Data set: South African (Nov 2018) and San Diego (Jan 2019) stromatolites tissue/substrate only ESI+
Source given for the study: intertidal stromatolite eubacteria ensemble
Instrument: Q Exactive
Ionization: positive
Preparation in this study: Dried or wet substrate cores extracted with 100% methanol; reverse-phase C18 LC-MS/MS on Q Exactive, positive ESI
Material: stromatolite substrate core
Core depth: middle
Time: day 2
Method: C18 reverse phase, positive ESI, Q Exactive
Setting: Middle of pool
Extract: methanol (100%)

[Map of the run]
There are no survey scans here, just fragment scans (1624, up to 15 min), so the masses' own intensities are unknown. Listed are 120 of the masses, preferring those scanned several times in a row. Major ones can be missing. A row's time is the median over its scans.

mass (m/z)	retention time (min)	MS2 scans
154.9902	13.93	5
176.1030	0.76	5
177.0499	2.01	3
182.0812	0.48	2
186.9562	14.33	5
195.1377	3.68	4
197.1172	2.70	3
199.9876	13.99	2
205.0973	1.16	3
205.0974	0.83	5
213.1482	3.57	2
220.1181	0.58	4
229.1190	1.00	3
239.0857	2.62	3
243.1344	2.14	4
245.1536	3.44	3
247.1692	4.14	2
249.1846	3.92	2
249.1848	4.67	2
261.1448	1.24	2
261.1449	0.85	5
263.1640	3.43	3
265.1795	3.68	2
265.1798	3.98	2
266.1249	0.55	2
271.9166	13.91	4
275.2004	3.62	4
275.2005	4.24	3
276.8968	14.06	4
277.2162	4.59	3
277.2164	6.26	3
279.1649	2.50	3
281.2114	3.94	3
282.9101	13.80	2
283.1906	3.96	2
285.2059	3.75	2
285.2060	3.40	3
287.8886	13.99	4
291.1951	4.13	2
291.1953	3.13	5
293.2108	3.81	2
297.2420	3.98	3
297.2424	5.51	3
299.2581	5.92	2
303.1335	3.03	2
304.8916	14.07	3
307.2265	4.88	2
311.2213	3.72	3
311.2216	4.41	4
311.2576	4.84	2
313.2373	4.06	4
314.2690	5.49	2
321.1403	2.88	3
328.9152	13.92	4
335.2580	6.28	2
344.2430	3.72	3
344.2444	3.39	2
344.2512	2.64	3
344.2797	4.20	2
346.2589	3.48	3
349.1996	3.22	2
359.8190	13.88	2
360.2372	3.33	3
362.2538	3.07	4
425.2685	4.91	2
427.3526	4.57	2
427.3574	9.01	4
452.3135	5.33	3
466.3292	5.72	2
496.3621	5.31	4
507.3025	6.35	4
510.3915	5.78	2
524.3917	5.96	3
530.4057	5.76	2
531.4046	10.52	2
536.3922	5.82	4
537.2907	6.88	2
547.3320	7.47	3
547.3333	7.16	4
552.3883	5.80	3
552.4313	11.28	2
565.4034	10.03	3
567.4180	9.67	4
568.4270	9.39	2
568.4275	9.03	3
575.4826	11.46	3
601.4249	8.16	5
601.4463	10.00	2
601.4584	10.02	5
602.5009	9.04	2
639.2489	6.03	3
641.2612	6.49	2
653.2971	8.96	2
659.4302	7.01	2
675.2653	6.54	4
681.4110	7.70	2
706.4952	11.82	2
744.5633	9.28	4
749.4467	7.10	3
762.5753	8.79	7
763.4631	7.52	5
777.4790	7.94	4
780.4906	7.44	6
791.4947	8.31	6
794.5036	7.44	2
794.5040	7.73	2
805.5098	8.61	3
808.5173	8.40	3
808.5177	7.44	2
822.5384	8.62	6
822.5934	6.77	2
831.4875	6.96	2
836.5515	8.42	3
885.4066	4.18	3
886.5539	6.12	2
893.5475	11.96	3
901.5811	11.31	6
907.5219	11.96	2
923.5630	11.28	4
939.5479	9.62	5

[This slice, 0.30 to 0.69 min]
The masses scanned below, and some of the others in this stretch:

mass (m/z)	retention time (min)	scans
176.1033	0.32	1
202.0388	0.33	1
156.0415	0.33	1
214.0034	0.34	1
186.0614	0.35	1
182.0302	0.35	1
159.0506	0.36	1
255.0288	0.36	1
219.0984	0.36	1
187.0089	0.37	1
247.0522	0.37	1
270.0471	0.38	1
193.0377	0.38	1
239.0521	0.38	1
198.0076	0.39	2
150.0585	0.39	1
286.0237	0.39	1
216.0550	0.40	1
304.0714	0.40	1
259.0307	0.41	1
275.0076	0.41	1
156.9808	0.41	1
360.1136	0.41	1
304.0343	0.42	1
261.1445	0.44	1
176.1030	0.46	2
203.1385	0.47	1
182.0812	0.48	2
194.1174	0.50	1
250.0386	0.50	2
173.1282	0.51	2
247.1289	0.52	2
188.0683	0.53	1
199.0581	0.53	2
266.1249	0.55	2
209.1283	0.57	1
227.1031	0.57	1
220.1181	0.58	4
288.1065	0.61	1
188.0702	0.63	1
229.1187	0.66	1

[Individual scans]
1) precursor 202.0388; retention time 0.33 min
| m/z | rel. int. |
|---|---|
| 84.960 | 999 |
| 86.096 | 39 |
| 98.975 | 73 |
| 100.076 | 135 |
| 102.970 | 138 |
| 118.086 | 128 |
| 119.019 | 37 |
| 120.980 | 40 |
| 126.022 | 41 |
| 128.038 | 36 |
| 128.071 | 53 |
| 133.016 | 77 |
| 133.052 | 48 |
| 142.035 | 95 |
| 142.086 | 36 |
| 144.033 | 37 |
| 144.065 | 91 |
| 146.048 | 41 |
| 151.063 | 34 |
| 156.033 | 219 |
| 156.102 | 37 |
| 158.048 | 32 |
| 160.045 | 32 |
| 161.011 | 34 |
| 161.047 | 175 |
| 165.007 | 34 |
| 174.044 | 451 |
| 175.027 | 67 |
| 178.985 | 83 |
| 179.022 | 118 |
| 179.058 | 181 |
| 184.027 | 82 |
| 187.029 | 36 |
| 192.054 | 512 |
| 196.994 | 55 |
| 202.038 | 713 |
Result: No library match. Formula: undetermined. Losses from the precursor: CO to 174.044, CH2O2 to 156.033. By mass alone: 128.071 C6H10NO2+.

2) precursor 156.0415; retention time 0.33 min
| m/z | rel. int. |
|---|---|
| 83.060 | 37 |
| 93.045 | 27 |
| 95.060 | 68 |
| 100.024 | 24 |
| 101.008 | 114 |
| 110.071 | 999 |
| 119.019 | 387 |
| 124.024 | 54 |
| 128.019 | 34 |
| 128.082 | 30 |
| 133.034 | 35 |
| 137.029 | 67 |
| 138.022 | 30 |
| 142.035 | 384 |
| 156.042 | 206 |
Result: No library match. Formula: undetermined.

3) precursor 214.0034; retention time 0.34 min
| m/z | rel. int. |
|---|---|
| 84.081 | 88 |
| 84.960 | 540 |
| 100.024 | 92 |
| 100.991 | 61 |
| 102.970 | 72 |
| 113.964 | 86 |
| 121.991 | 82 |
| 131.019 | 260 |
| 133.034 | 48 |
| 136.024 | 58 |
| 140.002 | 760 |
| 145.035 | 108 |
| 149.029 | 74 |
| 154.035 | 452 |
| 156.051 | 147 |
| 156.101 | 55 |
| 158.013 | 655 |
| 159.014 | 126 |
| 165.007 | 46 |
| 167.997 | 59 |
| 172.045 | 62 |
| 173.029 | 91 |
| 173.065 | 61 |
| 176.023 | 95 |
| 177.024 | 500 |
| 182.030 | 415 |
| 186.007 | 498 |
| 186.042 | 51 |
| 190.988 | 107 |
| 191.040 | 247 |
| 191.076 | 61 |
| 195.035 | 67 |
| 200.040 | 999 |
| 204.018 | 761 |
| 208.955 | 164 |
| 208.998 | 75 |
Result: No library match. Formula: undetermined. Losses from the precursor: C5H7NO3 to 84.960.

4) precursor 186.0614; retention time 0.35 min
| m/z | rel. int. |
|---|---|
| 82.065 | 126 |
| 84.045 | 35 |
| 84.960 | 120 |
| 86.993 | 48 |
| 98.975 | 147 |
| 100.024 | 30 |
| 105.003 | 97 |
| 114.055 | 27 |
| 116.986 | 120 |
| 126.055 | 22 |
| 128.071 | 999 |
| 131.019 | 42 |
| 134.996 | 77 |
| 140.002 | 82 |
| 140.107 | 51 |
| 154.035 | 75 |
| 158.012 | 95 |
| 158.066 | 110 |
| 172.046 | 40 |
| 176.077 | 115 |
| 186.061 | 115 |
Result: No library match. Formula: undetermined. Losses from the precursor: CO to 158.066. By mass alone: 128.071 C6H10NO2+.

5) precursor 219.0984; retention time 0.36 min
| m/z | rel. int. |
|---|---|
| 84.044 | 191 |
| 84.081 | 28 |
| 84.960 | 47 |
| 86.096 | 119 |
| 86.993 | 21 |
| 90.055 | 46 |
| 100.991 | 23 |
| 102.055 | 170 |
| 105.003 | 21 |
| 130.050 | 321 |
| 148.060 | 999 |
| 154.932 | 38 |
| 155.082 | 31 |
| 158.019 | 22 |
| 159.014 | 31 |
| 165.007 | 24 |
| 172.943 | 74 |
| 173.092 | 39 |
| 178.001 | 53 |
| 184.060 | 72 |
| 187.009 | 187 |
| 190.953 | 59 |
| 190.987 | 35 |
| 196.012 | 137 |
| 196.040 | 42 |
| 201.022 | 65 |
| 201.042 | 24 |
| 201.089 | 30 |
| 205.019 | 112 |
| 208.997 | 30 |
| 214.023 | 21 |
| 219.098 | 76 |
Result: [M+H]+ of C8H14N2O5; probably Alanine glutamate, CC(N)C(=O)NC(CCC(=O)O)C(=O)O or a near isomer.
Peak assignments: 219.098 precursor; 184.060 C8H10NO4+ (H2O + NH3 lost); 148.060 C5H10NO4+ (C3H5NO lost); 130.050 C5H8NO3+ (C3H7NO2 lost); 102.055 C4H8NO2+; 90.055 C3H8NO2+; 86.096 C5H12N+; 84.044 C4H6NO+

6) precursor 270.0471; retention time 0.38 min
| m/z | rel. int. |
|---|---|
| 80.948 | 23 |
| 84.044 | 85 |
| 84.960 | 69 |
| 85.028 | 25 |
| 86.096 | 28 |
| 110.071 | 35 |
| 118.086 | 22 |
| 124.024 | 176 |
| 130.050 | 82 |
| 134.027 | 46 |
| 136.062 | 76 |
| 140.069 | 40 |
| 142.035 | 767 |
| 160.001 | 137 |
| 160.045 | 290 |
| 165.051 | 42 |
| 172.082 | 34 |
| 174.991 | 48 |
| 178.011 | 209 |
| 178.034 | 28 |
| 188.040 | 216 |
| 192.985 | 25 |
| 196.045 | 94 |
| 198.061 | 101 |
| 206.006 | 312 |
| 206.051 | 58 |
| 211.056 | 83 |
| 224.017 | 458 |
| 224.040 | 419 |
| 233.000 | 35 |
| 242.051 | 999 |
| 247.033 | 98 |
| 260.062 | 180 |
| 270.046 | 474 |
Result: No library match. Formula: undetermined. By mass alone: 136.062 C5H6N5+, 130.050 C5H8NO3+, 84.044 C4H6NO+.

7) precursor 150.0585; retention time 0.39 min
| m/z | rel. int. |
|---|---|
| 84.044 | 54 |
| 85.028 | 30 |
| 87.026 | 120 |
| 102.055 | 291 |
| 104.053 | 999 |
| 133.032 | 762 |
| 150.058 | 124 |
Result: Methionine, CSCCC(N)C(=O)O; C5H11NO2S, [M+H]+. No standard was run.
Structure candidates for C5H11NO2S [M+H]+, most likely first: 0.91 Methionine, CSCCC(N)C(=O)O; 0.09 none of these
Peak assignments: 150.058 precursor; 133.032 C5H9O2S+ (NH3 lost); 104.053 C4H10NS+ (CH2O2 lost); 102.055 C4H8NO2+ (CH4S lost); 87.026 C4H7S+ (CH5NO2 lost); 84.044 C4H6NO+

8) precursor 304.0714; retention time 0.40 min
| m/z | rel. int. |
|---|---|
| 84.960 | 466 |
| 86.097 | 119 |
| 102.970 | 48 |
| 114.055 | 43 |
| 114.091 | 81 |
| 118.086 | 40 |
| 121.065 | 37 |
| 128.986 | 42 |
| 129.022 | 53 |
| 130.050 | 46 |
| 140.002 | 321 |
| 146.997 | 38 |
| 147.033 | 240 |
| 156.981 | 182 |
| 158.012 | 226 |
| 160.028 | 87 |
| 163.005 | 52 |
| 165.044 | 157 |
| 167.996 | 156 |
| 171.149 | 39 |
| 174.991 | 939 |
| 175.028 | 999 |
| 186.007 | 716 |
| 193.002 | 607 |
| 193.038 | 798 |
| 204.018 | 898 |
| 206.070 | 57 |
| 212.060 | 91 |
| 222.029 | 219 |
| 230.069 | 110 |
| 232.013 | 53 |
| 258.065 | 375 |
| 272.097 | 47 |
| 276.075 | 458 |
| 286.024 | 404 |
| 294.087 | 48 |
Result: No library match. Formula: undetermined. Losses from the precursor: CO to 276.075, CH2O2 to 258.065, C5H7NO3 to 175.028, C6H10O4 to 158.012. By mass alone: 114.091 C6H12NO+, 86.097 C5H12N+.

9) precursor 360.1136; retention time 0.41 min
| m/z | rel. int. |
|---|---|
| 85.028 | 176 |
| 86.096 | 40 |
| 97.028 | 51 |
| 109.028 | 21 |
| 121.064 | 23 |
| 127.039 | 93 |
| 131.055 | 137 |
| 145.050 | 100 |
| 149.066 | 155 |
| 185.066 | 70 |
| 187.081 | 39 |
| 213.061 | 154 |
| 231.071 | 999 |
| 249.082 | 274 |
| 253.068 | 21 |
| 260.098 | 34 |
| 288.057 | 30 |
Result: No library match. Formula: undetermined. Losses from the precursor: C5H7NO3 to 231.071. By mass alone: 145.050 C6H9O4+, 127.039 C6H7O3+, 97.028 C5H5O2+, 85.028 C4H5O2+.

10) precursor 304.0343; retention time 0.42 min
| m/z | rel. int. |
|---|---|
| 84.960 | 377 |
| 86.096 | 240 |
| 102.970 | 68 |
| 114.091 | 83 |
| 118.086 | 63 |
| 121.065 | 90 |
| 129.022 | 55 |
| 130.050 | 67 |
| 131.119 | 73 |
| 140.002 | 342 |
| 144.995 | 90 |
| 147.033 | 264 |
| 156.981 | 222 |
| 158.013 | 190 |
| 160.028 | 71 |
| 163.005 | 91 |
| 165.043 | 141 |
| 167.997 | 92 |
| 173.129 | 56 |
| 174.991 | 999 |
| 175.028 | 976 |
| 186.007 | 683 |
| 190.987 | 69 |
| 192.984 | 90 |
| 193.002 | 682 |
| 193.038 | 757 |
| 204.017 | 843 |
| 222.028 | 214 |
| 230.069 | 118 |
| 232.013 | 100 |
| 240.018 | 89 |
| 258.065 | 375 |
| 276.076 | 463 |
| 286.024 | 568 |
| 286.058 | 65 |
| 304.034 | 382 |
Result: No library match. Formula: undetermined. Losses from the precursor: H2O to 286.024, C5H7NO3 to 174.991. By mass alone: 130.050 C5H8NO3+, 118.086 C5H12NO2+, 86.096 C5H12N+.

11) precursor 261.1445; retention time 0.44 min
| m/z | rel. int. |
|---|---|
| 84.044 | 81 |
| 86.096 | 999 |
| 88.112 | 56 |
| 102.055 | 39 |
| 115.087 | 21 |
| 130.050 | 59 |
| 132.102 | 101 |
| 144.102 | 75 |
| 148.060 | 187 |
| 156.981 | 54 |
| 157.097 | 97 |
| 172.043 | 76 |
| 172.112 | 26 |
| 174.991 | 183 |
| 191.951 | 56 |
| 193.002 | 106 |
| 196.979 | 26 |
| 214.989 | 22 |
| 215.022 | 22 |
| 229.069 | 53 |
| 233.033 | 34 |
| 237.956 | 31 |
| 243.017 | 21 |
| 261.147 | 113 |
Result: C11H21N2O5+; most likely C11H20N2O5 as [M+H]+. No structure assigned.
Peak assignments: 261.147 precursor; 157.097 C7H13N2O2+; 148.060 C5H10NO4+; 144.102 C7H14NO2+; 132.102 C6H14NO2+; 130.050 C5H8NO3+; 88.112 C5H14N+; 86.096 C5H12N+; 84.044 C4H6NO+

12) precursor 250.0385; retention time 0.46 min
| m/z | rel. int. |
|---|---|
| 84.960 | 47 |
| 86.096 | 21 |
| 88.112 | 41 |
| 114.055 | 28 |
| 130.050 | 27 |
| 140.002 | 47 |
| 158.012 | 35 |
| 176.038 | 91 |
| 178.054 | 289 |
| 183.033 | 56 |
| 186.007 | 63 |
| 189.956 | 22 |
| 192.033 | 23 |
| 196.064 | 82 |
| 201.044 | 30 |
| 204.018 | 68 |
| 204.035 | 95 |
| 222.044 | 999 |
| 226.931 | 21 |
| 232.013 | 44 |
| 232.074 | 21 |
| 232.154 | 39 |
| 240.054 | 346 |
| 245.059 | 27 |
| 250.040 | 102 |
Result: Likely calcium adduct ion: CaC10H12NO4+.

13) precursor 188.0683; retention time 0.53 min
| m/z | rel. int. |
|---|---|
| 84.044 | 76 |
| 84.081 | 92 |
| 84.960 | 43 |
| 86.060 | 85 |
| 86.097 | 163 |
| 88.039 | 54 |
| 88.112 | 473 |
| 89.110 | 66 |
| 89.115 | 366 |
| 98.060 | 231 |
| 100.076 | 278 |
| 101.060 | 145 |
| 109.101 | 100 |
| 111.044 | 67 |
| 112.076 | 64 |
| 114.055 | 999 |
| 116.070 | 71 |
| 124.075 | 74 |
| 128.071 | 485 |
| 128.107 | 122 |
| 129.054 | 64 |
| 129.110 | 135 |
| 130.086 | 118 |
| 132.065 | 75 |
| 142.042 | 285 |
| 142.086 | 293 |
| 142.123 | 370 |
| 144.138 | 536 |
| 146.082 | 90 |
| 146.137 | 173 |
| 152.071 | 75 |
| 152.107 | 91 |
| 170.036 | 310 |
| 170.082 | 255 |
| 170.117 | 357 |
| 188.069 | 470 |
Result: Tentative composition C9H11NNaO2+. This ion alone may not settle the call.

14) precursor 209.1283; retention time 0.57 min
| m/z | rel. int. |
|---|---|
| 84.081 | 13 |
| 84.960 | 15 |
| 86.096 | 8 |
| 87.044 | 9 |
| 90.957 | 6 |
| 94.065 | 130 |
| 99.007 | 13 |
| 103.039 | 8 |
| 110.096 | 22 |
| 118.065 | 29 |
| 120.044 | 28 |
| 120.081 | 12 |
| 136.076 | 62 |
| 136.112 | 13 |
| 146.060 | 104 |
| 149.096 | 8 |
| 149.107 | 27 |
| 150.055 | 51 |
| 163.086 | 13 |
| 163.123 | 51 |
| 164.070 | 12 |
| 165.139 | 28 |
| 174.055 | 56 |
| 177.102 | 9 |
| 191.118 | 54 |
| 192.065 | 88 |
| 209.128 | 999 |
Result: The ion is C11H17N2O2+.
Peak assignments: 209.128 precursor; 191.118 C11H15N2O+ (H2O lost); 177.102 C10H13N2O+ (CH4O lost); 165.139 C10H17N2+ (CO2 lost); 164.070 C9H10NO2+ (C2H7N lost); 163.123 C10H15N2+ (CH2O2 lost); 163.086 C9H11N2O+ (C2H6O lost); 150.055 C8H8NO2+ (C3H9N lost); 149.107 C9H13N2+ (C2H4O2 lost); 149.096 C10H13O+ (CH4N2O lost); 146.060 C9H8NO+; 136.112 C9H14N+ (C2H3NO2 lost); 136.076 C8H10NO+ (C3H7NO lost); 120.081 C8H10N+ (C3H7NO2 lost); 120.044 C7H6NO+ (C4H11NO lost); 118.065 C8H8N+ (C3H9NO2 lost); 110.096 C7H12N+ (C4H5NO2 lost); 94.065 C6H8N+; 87.044 C4H7O2+; 86.096 C5H12N+; 84.081 C5H10N+

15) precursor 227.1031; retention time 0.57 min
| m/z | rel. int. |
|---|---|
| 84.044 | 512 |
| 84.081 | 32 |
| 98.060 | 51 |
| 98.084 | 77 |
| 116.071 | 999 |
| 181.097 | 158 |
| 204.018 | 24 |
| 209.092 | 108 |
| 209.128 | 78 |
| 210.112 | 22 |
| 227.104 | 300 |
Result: The ion is C10H15N2O4+. Possibly formed in the source.
Peak assignments: 227.104 precursor; 209.092 C10H13N2O3+ (H2O lost); 181.097 C9H13N2O2+ (CH2O2 lost); 116.071 C5H10NO2+; 98.060 C5H8NO+; 84.044 C4H6NO+

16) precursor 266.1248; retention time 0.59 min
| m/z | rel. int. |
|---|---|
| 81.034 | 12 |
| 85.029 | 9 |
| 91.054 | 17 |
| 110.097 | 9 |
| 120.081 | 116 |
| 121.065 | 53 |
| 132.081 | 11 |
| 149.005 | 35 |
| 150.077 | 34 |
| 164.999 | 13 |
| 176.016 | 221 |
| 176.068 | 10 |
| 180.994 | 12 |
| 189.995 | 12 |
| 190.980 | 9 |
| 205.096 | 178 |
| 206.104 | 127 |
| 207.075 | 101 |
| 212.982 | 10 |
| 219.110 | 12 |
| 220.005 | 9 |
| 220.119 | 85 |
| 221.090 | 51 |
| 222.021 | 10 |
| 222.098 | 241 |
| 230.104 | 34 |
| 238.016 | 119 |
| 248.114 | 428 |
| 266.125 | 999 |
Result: C11H16N5O3+; most likely C11H15N5O3 as [M+H]+. No structure assigned.
Structure candidates for C11H15N5O3 [M+H]+, most likely first: 0.16 CC(O)C(O)c1cnc2[nH]c(N(C)C)nc(=O)c2n1 (in silico); 0.84 none of these
Peak assignments: 266.125 precursor; 248.114 C11H14N5O2+ (H2O lost); 230.104 C11H12N5O+ (2 H2O lost); 222.098 C9H12N5O2+ (C2H4O lost); 221.090 C9H11N5O2+•; 220.119 C10H14N5O+ (CH2O2 lost); 207.075 C8H9N5O2+•; 206.104 C9H12N5O+ (C2H4O2 lost); 205.096 C9H11N5O+•; 150.077 C6H8N5+; 121.065 C8H9O+; 120.081 C8H10N+; 91.054 C7H7+

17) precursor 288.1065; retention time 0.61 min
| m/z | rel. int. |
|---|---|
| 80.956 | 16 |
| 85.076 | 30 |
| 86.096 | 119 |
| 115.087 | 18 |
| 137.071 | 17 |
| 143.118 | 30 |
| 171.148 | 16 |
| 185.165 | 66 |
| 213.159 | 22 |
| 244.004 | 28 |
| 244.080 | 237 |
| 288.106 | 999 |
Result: Comes out with scan 16, and the two masses fit one molecule, C11H15N5O3, as [M+H]+ there and [M+Na]+ here. So this ion is probably C11H15N5NaO3+.
Peak assignments: 288.106 precursor; 244.080 C9H11N5NaO2+ (C2H4O lost); 137.071 C7H9N2O+; 115.087 C5H11N2O+; 86.096 C5H12N+; 85.076 C4H9N2+

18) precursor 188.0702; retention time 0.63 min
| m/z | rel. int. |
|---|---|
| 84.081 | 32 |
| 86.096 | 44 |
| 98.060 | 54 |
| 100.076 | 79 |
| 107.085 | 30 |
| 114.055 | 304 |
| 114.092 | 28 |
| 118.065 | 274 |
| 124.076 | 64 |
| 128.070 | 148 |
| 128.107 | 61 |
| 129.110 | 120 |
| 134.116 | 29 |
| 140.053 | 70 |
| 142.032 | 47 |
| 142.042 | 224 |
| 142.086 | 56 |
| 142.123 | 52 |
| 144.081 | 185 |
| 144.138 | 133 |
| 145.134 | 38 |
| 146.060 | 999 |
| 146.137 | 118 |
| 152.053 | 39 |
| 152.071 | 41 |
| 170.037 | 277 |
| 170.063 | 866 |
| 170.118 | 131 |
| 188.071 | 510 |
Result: The ion is C11H10NO2+. Possibly formed in the source.
Peak assignments: 188.071 precursor; 170.037 C11H6O2+•; 146.060 C9H8NO+ (C2H2O lost); 144.081 C10H10N+ (CO2 lost); 142.042 C10H6O+•; 118.065 C8H8N+ (C3H2O2 lost)

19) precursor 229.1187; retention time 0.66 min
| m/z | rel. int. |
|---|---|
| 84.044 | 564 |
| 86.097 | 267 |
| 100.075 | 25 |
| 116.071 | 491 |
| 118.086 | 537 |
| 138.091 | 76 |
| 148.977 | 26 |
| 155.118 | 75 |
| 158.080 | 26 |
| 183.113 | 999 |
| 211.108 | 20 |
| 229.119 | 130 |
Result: Level 3: C10H16N2O4 | [M+H]+ | Pyroglutamylvaline or isomer | CC(C)C(NC(=O)C1CCC(=O)N1)C(=O)O.
Peak assignments: 229.119 precursor; 211.108 C10H15N2O3+ (H2O lost); 183.113 C9H15N2O2+ (CH2O2 lost); 155.118 C8H15N2O+ (C2H2O3 lost); 138.091 C8H12NO+ (C2H5NO3 lost); 118.086 C5H12NO2+; 116.071 C5H10NO2+; 100.075 C5H10NO+; 86.097 C5H12N+; 84.044 C4H6NO+

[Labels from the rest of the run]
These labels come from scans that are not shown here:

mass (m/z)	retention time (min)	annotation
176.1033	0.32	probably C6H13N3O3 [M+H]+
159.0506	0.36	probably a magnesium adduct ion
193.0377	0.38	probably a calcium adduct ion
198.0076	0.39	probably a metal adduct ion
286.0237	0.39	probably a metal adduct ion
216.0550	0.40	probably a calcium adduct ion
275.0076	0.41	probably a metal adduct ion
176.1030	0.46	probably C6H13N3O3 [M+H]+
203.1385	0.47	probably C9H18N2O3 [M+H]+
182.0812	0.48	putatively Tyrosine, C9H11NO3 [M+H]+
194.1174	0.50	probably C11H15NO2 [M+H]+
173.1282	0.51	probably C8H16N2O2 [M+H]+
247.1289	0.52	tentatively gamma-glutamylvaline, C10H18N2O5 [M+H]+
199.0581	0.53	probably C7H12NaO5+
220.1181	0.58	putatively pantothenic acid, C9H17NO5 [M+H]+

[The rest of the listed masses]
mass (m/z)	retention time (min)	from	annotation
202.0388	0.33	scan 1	unlabelled
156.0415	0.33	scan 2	unlabelled
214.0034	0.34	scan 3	unlabelled
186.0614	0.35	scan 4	unlabelled
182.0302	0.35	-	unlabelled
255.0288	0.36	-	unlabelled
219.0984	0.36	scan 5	likely Alanine glutamate or an isomer, C8H14N2O5 [M+H]+
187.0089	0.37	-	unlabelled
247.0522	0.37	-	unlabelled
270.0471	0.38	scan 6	unlabelled
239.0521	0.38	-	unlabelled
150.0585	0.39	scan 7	Methionine, C5H11NO2S [M+H]+
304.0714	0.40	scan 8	unlabelled
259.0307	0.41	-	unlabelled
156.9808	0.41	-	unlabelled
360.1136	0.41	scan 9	unlabelled
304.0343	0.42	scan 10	unlabelled
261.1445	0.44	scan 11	probably C11H20N2O5 [M+H]+
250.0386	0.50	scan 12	probably a calcium adduct ion
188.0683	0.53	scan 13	tentatively C9H11NNaO2+
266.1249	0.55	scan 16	probably C11H15N5O3 [M+H]+
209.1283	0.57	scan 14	C11H17N2O2+
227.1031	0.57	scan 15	C10H15N2O4+
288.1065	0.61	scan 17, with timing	probably [M+Na]+ of the molecule that gives 266.1249 (C11H15N5O3)
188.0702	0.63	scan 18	C11H10NO2+
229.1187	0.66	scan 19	tentatively Pyroglutamylvaline or an isomer, C10H16N2O4 [M+H]+

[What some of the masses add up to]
- At 0.55 min, 2 masses probably come from one molecule, C11H15N5O3: 266.1249 [M+H]+ and 288.1065 [M+Na]+.